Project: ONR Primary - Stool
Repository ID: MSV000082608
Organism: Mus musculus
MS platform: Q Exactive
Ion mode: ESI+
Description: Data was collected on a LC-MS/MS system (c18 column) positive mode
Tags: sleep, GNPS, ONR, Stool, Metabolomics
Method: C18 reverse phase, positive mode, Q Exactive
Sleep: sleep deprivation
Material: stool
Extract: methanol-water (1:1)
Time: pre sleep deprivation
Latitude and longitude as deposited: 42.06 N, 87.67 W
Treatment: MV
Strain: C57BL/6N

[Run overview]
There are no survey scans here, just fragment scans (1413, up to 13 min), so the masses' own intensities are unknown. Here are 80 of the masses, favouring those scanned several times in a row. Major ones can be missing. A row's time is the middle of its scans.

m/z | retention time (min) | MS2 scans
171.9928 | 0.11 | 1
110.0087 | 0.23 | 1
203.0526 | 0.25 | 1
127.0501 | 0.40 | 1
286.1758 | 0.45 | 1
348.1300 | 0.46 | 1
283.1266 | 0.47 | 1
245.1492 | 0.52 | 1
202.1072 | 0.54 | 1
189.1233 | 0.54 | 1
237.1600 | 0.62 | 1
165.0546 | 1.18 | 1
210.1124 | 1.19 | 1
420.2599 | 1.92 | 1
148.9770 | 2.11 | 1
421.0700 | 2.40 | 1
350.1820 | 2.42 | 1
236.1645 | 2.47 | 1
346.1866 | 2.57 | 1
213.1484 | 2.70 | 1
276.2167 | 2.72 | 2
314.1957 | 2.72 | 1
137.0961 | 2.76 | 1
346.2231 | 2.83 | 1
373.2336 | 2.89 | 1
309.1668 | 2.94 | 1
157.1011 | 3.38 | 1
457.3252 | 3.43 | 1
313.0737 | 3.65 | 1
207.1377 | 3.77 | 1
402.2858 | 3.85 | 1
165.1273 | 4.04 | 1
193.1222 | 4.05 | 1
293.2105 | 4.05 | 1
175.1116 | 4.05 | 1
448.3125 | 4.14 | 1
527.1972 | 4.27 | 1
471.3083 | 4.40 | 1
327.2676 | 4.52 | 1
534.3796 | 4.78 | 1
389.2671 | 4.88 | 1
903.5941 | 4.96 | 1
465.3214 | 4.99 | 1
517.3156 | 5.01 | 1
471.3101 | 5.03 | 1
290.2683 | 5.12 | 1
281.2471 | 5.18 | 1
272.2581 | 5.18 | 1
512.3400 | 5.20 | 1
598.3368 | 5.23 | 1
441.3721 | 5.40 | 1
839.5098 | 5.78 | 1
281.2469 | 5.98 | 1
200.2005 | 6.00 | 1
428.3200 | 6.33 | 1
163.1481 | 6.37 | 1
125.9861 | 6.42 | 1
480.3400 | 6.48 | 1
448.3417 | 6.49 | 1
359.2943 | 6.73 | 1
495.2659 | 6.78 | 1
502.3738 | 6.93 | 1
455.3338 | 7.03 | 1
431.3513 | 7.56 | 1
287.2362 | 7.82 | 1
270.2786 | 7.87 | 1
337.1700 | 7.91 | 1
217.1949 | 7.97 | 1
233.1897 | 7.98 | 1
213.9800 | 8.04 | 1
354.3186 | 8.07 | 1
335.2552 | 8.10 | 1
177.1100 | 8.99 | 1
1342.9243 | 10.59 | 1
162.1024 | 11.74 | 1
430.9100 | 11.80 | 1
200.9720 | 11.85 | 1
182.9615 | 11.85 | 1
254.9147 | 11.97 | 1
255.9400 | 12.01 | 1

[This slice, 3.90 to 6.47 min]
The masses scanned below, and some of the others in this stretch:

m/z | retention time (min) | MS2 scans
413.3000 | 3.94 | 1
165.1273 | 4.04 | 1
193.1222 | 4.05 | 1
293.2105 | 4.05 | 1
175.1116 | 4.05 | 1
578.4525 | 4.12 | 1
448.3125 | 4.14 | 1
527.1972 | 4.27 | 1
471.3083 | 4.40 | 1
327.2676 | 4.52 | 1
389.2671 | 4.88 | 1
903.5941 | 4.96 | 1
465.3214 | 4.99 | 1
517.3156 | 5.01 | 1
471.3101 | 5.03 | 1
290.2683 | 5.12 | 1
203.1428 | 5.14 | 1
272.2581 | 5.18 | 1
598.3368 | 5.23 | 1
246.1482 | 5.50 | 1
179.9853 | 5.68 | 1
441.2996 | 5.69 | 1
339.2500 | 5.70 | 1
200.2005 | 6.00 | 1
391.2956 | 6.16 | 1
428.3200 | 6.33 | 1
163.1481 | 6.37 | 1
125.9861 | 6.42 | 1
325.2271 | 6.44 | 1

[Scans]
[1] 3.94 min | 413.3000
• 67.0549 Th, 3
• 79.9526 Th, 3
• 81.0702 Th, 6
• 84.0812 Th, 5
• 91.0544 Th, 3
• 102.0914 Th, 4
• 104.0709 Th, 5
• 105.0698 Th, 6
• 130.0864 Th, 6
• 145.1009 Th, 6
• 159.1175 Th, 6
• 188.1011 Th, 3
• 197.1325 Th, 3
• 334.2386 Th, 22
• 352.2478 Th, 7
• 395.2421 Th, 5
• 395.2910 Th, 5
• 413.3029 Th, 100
Tentative composition C22H41N2O5+. Estimated probability 0.75.
Candidates, with the chance of each: Prostaglandin E2 Ethanolamide, CCCCCC(O)C=CC1C(O)CC(=O)C1CC=CCCCC(=O)NCCO as [M+NH4]+: 13%; COCCNC(=O)C(C)C1CCC2(C)CCC(NC(=O)CCOC)C(C)C2C1O as [M+H]+: 3%; Prostaglandin D2 ethanolamide, CCCCCC(O)C=CC1C(=O)CC(O)C1CC=CCCCC(=O)NCCO as [M+NH4]+: 3%; none of these: 81%
Fragment ions: 413.3029 C22H41N2O5+ (precursor); 395.2910 C22H39N2O4+ (H2O lost); 352.2478 C20H34NO4+ (C2H7NO lost); 334.2386 C20H32NO3+; 197.1325 C15H17+; 159.1175 C12H15+; 145.1009 C11H13+; 130.0864 C6H12NO2+; 105.0698 C8H9+; 104.0709 C4H10NO2+; 102.0914 C5H12NO+; 91.0544 C7H7+; 84.0812 C5H10N+; 81.0702 C6H9+; 67.0549 C5H7+

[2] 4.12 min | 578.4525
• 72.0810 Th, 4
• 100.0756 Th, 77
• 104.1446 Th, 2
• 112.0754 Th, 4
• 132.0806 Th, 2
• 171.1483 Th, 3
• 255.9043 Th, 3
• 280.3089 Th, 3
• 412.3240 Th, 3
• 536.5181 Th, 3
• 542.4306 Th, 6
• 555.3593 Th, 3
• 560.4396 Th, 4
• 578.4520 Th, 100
Level 3: C33H59N3O5 | [M+H]+ | N-acetyl-spermidine-CA or isomer | CC(=O)NCCCCNCCCNC(=O)CCC(C)C1CCC2C3C(O)CC4CC(O)CCC4(C)C3CC(O)C12C.
Fragment ions: 578.4520 C33H60N3O5+ (precursor); 542.4306 C33H56N3O3+ (2 H2O lost); 171.1483 C9H19N2O+; 112.0754 C6H10NO+; 100.0756 C5H10NO+; 72.0810 C4H10N+

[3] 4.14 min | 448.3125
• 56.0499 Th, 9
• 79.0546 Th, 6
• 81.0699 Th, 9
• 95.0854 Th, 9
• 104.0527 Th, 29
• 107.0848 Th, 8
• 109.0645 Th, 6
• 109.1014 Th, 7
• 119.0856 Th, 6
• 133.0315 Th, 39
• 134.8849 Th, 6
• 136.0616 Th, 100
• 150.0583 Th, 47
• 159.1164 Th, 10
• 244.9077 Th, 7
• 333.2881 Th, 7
By mass alone: 159.1164 C12H15+, 136.0616 C5H6N5+, 119.0856 C9H11+, 109.1014 C8H13+, 109.0645 C7H9O+, 107.0848 C8H11+, 95.0854 C7H11+, 81.0699 C6H9+, 79.0546 C6H7+, 56.0499 C3H6N+.

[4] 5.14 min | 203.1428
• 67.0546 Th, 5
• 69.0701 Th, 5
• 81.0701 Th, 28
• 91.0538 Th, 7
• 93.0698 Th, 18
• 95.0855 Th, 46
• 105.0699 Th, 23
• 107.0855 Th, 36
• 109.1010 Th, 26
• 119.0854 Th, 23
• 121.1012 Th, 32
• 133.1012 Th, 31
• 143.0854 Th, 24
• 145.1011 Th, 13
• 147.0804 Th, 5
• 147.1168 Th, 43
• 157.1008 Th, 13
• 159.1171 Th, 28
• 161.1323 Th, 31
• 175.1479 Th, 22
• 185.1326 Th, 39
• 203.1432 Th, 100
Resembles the [M+H-2H2O]+ spectrum of 5-hydroxyculmorin (CC1(C)C(O)CCC2(C)C3C(O)CC2(C)C(O)C31, m/z 219.1743); the precursor differs by -CH4. That gives C14H19O+. The link is tentative.
Fragment ions: 203.1432 C14H19O+ (precursor); 185.1326 C14H17+ (H2O lost); 175.1479 C13H19+ (CO lost); 161.1323 C12H17+ (C2H2O lost); 159.1171 C12H15+ (C2H4O lost); 157.1008 C12H13+ (C2H6O lost); 147.1168 C11H15+ (C3H4O lost); 147.0804 C10H11O+ (C4H8 lost); 145.1011 C11H13+ (C3H6O lost); 143.0854 C11H11+ (C3H8O lost); 133.1012 C10H13+ (C4H6O lost); 121.1012 C9H13+ (C5H6O lost); 119.0854 C9H11+ (C5H8O lost); 109.1010 C8H13+ (C6H6O lost); 107.0855 C8H11+ (C6H8O lost); 105.0699 C8H9+ (C6H10O lost); 95.0855 C7H11+ (C7H8O lost); 93.0698 C7H9+ (C7H10O lost); 91.0538 C7H7+ (C7H12O lost); 81.0701 C6H9+ (C8H10O lost); 67.0546 C5H7+ (C9H12O lost)

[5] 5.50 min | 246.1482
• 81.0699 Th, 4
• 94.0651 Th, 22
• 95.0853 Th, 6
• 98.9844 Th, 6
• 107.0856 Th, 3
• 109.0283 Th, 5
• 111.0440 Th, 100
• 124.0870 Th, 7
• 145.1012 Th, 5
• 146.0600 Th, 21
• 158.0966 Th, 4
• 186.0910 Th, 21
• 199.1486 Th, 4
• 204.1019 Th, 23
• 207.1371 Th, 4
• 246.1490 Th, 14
Ion formula C15H20NO2+; adduct and structure open. Estimated probability 1.00.
Fragment ions: 246.1490 C15H20NO2+ (precursor); 204.1019 C12H14NO2+ (C3H6 lost); 186.0910 C12H12NO+ (C3H8O lost); 158.0966 C11H12N+ (C4H8O2 lost); 146.0600 C9H8NO+ (C6H12O lost); 145.1012 C11H13+ (C4H7NO2 lost); 111.0440 C6H7O2+ (C9H13N lost); 109.0283 C6H5O2+ (C9H15N lost); 95.0853 C7H11+ (C8H9NO2 lost); 94.0651 C6H8N+ (C9H12O2 lost)

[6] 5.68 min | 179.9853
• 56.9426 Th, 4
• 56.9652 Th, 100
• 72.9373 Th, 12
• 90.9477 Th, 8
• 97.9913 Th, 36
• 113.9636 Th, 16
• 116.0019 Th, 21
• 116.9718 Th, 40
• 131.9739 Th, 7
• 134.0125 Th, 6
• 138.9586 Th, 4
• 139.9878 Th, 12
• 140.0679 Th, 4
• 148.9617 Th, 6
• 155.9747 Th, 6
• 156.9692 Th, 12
Reads as inorganic or metal-containing ion. Estimated probability 0.80.

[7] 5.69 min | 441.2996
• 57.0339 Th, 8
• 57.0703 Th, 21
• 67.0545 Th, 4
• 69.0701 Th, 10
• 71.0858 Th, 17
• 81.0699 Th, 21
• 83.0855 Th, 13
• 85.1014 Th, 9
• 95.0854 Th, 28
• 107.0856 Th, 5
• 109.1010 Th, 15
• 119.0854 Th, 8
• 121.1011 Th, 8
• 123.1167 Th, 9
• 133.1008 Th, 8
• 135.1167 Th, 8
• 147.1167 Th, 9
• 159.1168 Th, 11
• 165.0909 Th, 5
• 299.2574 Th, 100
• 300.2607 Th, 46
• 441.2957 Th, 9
Ion C28H41O4+, likely [M+H]+ of C28H40O4; structure open. This scan alone may not settle the call. Estimated probability 0.77.
Fragment ions: 441.2957 C28H41O4+ (precursor); 299.2574 C18H35O3+ (C10H6O lost); 165.0909 C10H13O2+; 159.1168 C12H15+; 147.1167 C11H15+; 135.1167 C10H15+; 133.1008 C10H13+; 123.1167 C9H15+; 121.1011 C9H13+; 119.0854 C9H11+; 109.1010 C8H13+; 107.0856 C8H11+; 95.0854 C7H11+; 85.1014 C6H13+; 83.0855 C6H11+; 81.0699 C6H9+; 71.0858 C5H11+; 69.0701 C5H9+; 67.0545 C5H7+; 57.0703 C4H9+; 57.0339 C3H5O+

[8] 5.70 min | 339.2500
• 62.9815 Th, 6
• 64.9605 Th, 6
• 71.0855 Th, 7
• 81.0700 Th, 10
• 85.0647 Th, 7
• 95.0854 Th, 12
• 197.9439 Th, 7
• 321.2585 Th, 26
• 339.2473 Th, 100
By mass alone: 95.0854 C7H11+, 85.0647 C5H9O+, 81.0700 C6H9+, 71.0855 C5H11+.

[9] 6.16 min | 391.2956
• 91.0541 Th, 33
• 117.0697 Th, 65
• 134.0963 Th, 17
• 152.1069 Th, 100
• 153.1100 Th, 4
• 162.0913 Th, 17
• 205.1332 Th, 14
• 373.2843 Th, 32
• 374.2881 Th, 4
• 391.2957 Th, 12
Ion C23H39N2O3+, likely [M+H]+ of C23H38N2O3; structure open. Estimated probability 0.98.
Candidates for C23H38N2O3 [M+H]+, with the chance of each: CCCCCCCCCCC(=O)NC(C)C(=O)NC(CO)Cc1ccccc1 (in silico): 16%; none of these: 84%
Fragment ions: 391.2957 C23H39N2O3+ (precursor); 373.2843 C23H37N2O2+ (H2O lost); 205.1332 C12H17N2O+ (C11H22O2 lost); 162.0913 C10H12NO+; 152.1069 C9H14NO+; 134.0963 C9H12N+; 117.0697 C9H9+; 91.0541 C7H7+

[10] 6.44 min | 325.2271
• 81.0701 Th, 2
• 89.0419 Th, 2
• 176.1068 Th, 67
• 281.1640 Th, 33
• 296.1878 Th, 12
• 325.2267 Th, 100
Ion formula C21H29N2O+; adduct and structure open. Estimated probability 1.00.
Fragment ions: 325.2267 C21H29N2O+ (precursor); 296.1878 C19H24N2O+•; 281.1640 C18H21N2O+ (C3H8 lost); 176.1068 C11H14NO+ (C10H15N lost)

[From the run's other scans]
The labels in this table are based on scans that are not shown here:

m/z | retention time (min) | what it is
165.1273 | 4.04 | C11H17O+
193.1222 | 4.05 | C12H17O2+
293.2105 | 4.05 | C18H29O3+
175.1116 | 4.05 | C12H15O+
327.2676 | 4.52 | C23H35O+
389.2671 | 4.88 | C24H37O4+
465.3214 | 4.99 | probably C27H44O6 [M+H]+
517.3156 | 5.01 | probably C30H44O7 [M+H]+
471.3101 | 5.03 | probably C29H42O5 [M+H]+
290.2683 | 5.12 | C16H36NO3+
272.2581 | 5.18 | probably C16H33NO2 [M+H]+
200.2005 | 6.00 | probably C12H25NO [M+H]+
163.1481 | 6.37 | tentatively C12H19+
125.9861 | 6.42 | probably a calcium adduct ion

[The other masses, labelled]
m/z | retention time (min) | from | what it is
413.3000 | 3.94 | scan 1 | tentatively C22H41N2O5+
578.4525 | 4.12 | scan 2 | tentatively N-acetyl-spermidine-CA or an isomer, C33H59N3O5 [M+H]+
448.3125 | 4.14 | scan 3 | unassigned
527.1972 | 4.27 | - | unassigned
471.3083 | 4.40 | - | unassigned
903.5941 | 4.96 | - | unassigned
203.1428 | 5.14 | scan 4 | C14H19O+
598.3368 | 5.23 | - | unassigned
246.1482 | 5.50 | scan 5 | C15H20NO2+
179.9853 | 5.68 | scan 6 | probably an inorganic or metal-containing ion
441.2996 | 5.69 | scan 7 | probably C28H40O4 [M+H]+
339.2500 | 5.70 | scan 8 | unassigned
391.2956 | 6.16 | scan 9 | probably C23H38N2O3 [M+H]+
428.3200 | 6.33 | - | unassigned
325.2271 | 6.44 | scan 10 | C21H29N2O+